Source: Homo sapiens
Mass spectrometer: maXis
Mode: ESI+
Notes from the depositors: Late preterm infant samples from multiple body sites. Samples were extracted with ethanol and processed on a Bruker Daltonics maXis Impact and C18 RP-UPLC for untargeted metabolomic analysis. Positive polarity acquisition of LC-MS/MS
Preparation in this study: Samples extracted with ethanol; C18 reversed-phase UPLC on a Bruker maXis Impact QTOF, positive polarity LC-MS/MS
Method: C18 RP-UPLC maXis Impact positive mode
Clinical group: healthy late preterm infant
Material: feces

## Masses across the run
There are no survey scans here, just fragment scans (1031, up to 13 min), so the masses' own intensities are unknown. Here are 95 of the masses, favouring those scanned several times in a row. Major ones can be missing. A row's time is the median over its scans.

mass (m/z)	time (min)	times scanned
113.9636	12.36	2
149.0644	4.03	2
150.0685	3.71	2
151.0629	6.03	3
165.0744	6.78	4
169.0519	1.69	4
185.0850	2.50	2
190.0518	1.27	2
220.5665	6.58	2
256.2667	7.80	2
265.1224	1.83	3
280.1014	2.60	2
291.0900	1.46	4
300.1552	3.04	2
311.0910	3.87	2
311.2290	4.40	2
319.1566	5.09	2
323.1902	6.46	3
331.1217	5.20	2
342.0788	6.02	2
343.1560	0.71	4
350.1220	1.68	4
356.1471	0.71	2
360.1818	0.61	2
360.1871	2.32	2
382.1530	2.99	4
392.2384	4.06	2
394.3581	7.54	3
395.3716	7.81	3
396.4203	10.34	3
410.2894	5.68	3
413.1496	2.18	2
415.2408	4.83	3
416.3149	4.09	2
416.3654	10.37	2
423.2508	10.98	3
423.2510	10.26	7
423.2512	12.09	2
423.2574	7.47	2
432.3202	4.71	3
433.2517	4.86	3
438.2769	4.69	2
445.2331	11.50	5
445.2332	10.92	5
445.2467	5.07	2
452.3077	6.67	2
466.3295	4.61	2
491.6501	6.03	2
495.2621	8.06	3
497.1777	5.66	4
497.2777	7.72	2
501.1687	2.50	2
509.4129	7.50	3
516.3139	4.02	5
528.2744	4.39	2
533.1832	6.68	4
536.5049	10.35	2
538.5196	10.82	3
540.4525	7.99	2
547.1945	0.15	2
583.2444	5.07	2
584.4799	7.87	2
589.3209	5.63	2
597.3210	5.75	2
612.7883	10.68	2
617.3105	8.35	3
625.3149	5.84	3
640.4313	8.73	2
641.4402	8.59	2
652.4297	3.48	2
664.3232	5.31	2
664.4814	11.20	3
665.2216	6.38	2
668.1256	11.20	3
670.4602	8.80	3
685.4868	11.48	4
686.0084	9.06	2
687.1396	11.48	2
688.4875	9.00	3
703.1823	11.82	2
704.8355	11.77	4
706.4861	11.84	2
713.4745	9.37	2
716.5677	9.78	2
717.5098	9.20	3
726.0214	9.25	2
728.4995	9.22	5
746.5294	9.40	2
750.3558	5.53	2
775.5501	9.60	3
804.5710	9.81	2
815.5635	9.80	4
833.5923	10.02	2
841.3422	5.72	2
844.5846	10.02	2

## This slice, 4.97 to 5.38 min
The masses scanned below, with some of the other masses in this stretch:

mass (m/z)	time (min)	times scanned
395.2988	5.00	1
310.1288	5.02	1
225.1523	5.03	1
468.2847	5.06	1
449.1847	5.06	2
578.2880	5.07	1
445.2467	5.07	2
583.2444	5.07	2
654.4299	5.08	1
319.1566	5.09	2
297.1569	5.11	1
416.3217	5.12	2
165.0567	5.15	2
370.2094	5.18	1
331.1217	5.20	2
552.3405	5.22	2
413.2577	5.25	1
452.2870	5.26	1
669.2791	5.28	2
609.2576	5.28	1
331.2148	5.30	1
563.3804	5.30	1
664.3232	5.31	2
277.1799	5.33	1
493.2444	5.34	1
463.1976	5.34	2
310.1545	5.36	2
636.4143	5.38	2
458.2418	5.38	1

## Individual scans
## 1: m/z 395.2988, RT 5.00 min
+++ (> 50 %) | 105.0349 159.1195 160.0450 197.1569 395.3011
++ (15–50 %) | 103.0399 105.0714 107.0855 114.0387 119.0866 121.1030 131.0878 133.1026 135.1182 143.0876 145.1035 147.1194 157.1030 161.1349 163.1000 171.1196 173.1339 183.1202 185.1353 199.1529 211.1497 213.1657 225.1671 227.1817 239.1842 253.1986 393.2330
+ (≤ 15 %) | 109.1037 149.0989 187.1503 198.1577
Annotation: Small ions: 135.1182 C10H15+, 121.1030 C9H13+, 119.0866 C9H11+.

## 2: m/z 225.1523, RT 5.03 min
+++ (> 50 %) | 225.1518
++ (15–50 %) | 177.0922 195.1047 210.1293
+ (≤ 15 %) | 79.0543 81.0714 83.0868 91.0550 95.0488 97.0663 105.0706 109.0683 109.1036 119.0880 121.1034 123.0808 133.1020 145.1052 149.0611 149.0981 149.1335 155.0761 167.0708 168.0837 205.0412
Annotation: Small ions: 97.0663 C6H9O+, 81.0714 C6H9+.

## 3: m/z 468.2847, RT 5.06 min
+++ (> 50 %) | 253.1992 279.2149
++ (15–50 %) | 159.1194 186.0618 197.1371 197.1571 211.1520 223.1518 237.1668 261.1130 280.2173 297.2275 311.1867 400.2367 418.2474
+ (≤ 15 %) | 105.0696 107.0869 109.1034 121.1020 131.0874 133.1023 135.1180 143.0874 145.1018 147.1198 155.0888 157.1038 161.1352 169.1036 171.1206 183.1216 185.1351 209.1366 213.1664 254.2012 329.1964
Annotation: Small ions: 145.1018 C11H13+, 135.1180 C10H15+, 133.1023 C10H13+, 121.1020 C9H13+, 107.0869 C8H11+.

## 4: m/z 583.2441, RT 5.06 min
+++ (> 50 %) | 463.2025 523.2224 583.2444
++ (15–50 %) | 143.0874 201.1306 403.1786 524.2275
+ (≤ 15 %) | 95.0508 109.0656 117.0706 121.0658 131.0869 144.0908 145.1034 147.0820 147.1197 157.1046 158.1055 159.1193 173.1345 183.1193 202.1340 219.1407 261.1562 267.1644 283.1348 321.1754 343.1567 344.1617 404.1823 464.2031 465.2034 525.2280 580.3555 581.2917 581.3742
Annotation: Mass differences fit C2H4O2 to 523.2224, C6H12O6 to 403.1786. Small ions: 95.0508 C6H7O+.

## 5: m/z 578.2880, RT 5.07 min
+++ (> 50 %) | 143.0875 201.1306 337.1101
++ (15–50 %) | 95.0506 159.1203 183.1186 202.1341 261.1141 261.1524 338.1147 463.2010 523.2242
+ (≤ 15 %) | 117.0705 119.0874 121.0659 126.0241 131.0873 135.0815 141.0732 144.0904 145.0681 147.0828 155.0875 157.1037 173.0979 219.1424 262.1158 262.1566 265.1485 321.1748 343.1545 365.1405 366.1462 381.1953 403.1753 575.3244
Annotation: Best ion formula, uncertain: C26H44NO13+. A better scan would help confirm this.

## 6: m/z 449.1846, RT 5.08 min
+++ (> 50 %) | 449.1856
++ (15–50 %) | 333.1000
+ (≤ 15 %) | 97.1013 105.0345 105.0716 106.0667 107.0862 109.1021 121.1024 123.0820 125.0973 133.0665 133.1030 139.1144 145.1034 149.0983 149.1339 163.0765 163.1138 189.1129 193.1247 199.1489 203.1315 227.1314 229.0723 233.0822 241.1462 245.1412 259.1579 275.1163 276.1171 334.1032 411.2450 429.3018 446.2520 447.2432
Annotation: Small ions: 149.1339 C11H17+, 123.0820 C8H11O+, 121.1024 C9H13+, 109.1021 C8H13+, 107.0862 C8H11+, 97.1013 C7H13+.

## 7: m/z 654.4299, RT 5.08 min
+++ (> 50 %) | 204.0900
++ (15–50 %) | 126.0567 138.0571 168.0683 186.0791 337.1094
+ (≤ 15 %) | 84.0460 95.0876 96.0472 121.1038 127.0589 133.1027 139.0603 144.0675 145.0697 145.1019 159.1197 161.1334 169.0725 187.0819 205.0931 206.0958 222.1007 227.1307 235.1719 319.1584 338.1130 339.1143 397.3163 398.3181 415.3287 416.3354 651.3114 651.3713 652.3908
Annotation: Best ion formula, uncertain: C35H60NO10+. A better scan would help confirm this. Much of the strong signal is not assigned to this ion.

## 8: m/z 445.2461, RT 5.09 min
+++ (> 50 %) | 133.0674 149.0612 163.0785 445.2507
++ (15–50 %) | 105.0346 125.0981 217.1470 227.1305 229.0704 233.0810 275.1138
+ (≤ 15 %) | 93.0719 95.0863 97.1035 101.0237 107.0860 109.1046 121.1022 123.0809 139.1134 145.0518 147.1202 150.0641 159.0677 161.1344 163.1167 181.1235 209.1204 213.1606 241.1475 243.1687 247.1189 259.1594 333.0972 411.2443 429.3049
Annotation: Small ions: 139.1134 C9H15O+, 121.1022 C9H13+, 107.0860 C8H11+, 101.0237 C4H5O3+, 95.0863 C7H11+.

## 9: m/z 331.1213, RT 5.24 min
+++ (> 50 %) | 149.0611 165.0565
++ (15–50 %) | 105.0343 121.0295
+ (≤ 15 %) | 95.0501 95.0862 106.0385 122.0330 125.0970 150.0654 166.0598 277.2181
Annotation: C18H19O6+; most likely C18H18O6 as [M+H]+. No structure assigned. A better scan would help confirm this. Estimated probability 0.91.
Fragment ions:
- 165.0565: C9H9O3+
- 149.0611: C9H9O2+
- 121.0295: C7H5O2+
- 105.0343: C7H5O+
Candidates for C18H18O6 [M+H]+, with the chance of each:
- O=C(OCCOCCOC(=O)c1ccc(O)cc1)c1ccccc1 (in silico) 0.15
- O=C(OCCOCCOC(=O)c1ccccc1O)c1ccccc1 (in silico) 0.06
- other 0.79

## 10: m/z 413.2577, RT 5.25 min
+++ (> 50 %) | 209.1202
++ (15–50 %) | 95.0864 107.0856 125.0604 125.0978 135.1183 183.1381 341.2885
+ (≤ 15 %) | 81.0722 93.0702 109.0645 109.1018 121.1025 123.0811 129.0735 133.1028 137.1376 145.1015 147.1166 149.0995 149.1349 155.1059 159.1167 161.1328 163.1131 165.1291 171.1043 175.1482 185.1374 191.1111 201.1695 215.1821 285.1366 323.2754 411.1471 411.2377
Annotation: Small ions: 165.1291 C11H17O+, 135.1183 C10H15+, 125.0978 C8H13O+, 121.1025 C9H13+, 109.1018 C8H13+, 95.0864 C7H11+, 93.0702 C7H9+.

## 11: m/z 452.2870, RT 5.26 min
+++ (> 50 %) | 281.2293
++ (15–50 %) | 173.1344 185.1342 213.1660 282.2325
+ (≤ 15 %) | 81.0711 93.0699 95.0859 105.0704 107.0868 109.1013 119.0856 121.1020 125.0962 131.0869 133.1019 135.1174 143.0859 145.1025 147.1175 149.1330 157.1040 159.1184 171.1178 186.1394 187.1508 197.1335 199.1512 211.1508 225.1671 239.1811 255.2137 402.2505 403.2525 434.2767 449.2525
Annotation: C25H42NO4S+; most likely C25H41NO4S as [M+H]+. No structure assigned. Estimated probability 0.89.
Fragment ions:
- 434.2767: C25H40NO3S+ (loss of H2O)
- 402.2505: C24H36NO2S+
- 225.1671: C14H25S+
- 211.1508: C13H23S+
- 199.1512: C12H23S+
- 197.1335: C15H17+
- 187.1508: C11H23S+
- 185.1342: C14H17+
- 173.1344: C13H17+
- 171.1178: C13H15+
- 159.1184: C12H15+
- 157.1040: C9H17S+
- 149.1330: C11H17+
- 147.1175: C11H15+
- 145.1025: C11H13+
- 143.0859: C11H11+
- 135.1174: C10H15+
- 133.1019: C10H13+
- 131.0869: C10H11+
- 121.1020: C9H13+
- 119.0856: C9H11+
- 109.1013: C8H13+
- 107.0868: C8H11+
- 95.0859: C7H11+

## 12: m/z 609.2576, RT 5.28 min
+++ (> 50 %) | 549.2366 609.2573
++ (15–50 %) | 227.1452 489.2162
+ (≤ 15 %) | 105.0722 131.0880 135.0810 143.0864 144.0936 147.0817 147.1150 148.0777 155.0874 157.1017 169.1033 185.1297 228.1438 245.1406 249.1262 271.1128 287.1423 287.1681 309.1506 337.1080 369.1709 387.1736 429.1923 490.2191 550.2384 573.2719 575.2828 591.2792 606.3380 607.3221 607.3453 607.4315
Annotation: C28H42NaO13+; most likely C28H42O13 as [M+Na]+. No structure assigned. A better scan would help confirm this. Estimated probability 0.89.
Fragment ions:
- 609.2573: C28H42NaO13+ precursor
- 489.2162: C26H33O9+
- 429.1923: C22H30NaO7+
- 369.1709: C20H26NaO5+
- 337.1080: C11H22NaO10+
- 309.1506: C20H21O3+
- 271.1128: C20H15O+
- 245.1406: C12H21O5+
- 227.1452: C16H19O+
- 157.1017: C12H13+
- 155.0874: C12H11+
- 147.0817: C10H11O+
- 143.0864: C11H11+
- 135.0810: C9H11O+

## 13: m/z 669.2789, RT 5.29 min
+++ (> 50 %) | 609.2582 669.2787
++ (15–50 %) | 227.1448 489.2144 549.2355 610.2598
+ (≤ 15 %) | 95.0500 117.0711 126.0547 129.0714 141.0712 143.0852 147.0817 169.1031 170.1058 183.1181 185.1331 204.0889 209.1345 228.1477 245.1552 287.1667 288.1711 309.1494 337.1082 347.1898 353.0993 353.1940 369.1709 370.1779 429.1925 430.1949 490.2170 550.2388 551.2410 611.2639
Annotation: Best ion formula, uncertain: C30H46NaO15+. Estimated probability 0.69.
Fragment ions:
- 669.2787: C30H46NaO15+ precursor
- 489.2144: C24H34NaO9+
- 429.1925: C22H30NaO7+
- 369.1709: C20H26NaO5+
- 287.1667: C18H23O3+
- 227.1448: C16H19O+
- 209.1345: C16H17+
- 185.1331: C14H17+
- 169.1031: C13H13+
- 143.0852: C11H11+
- 95.0500: C6H7O+

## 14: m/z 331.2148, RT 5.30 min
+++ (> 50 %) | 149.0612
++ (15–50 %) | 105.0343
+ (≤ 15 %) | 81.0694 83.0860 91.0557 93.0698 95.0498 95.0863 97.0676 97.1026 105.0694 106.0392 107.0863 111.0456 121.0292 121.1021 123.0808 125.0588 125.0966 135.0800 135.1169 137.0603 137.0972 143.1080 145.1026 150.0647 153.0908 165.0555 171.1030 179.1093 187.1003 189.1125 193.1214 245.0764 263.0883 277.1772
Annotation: Small ions: 97.1026 C7H13+. Tentative formulas, best first: C17H31O6+, score 0.30.

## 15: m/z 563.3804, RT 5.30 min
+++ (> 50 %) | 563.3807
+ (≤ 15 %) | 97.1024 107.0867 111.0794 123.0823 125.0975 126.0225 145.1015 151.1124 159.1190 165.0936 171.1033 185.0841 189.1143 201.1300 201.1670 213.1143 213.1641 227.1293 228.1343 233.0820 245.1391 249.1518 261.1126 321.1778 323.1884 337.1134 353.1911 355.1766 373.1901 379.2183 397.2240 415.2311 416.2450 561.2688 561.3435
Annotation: Small ions: 125.0975 C8H13O+, 123.0823 C8H11O+, 107.0867 C8H11+, 97.1024 C7H13+.

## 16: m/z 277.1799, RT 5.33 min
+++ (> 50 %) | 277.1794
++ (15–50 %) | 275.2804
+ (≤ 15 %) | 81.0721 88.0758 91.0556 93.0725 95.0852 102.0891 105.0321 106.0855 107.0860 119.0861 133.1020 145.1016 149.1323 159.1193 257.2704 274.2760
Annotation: Best ion formula, uncertain: C17H25O3+. A better scan would help confirm this.

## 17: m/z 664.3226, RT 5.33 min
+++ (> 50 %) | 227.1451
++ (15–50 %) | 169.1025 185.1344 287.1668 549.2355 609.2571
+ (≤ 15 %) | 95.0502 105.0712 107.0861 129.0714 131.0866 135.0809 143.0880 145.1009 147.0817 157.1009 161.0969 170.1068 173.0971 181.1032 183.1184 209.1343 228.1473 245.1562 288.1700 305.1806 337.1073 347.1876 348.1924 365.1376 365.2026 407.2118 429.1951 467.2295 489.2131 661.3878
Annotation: Best ion formula, uncertain: C30H50NO15+. Another ion of the same compound would help confirm this. Estimated probability 0.66.
Fragment ions:
- 549.2355: C28H37O11+
- 467.2295: C24H35O9+
- 365.1376: C22H21O5+
- 347.1876: C20H27O5+
- 337.1073: C20H17O5+
- 287.1668: C18H23O3+
- 245.1562: C16H21O2+
- 227.1451: C16H19O+
- 209.1343: C16H17+
- 185.1344: C14H17+
- 183.1184: C14H15+
- 181.1032: C14H13+
- 173.0971: C12H13O+
- 169.1025: C13H13+
- 161.0969: C11H13O+
- 157.1009: C12H13+
- 147.0817: C10H11O+
- 145.1009: C11H13+
- 135.0809: C9H11O+
- 131.0866: C10H11+
- 129.0714: C10H9+
- 95.0502: C6H7O+

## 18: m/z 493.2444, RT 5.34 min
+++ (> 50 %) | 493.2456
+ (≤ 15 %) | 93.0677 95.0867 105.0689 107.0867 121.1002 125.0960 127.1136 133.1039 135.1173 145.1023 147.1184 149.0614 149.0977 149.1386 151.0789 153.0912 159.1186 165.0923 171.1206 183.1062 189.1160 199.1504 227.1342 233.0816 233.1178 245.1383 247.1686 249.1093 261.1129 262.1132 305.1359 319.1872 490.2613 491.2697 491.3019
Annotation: Best ion formula, uncertain: C24H38NaO9+. A better scan would help confirm this. Estimated probability 0.76.
Fragment ions:
- 493.2456: C24H38NaO9+ precursor
- 319.1872: C17H28NaO4+
- 305.1359: C15H22NaO5+
- 249.1093: C12H18NaO4+
- 233.1178: C14H17O3+
- 233.0816: C13H13O4+
- 199.1504: C15H19+
- 165.0923: C10H13O2+
- 159.1186: C12H15+
- 153.0912: C9H13O2+
- 149.0977: C10H13O+
- 149.0614: C9H9O2+
- 147.1184: C11H15+
- 145.1023: C11H13+
- 135.1173: C10H15+
- 127.1136: C8H15O+
- 125.0960: C8H13O+
- 107.0867: C8H11+
- 95.0867: C7H11+

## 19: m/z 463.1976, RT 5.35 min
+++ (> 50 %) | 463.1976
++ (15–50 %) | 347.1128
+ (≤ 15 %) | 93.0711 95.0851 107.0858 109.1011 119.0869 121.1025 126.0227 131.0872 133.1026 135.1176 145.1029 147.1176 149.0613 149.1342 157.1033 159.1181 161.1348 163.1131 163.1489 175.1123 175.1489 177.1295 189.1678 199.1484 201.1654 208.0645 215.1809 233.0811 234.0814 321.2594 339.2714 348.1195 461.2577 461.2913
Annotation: Best ion formula, uncertain: C22H32NaO9+. A better scan would help confirm this. Estimated probability 0.76.
Fragment ions:
- 463.1976: C22H32NaO9+ precursor
- 347.1128: C16H20NaO7+
- 215.1809: C16H23+
- 201.1654: C15H21+
- 199.1484: C15H19+
- 177.1295: C12H17O+
- 175.1489: C13H19+
- 175.1123: C12H15O+
- 163.1489: C12H19+
- 163.1131: C11H15O+
- 159.1181: C12H15+
- 149.1342: C11H17+
- 149.0613: C9H9O2+
- 147.1176: C11H15+
- 145.1029: C11H13+
- 135.1176: C10H15+
- 133.1026: C10H13+
- 131.0872: C10H11+
- 121.1025: C9H13+
- 119.0869: C9H11+
- 109.1011: C8H13+
- 107.0858: C8H11+
- 95.0851: C7H11+
- 93.0711: C7H9+

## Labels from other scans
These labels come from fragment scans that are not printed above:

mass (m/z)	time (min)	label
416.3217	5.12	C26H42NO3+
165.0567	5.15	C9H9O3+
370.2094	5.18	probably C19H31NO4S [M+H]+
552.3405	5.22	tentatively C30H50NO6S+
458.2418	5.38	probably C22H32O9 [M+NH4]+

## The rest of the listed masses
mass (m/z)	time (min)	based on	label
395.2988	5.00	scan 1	unlabelled
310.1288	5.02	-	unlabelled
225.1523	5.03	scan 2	unlabelled
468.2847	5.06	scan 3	unlabelled
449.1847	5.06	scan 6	unlabelled
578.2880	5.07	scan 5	tentatively C26H44NO13+
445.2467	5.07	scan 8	unlabelled
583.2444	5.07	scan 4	unlabelled
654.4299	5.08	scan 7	tentatively C35H60NO10+ (the spectrum may be mixed)
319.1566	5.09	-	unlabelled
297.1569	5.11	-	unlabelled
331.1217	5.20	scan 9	probably C18H18O6 [M+H]+
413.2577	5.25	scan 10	unlabelled
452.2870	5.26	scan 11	probably C25H41NO4S [M+H]+
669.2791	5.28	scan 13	tentatively C30H46NaO15+
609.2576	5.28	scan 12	probably C28H42O13 [M+Na]+
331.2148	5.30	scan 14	unlabelled
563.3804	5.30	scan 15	unlabelled
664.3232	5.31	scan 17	tentatively C30H50NO15+
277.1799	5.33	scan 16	tentatively C17H25O3+
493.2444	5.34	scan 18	tentatively C24H38NaO9+
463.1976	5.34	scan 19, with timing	probably [M+Na]+ of the molecule that gives 458.2418 (C22H32O9)
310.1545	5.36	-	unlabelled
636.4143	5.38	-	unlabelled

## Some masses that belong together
- At 5.38 min, 2 masses probably come from one molecule, C22H32O9: 458.2418 [M+NH4]+ and 463.1976 [M+Na]+.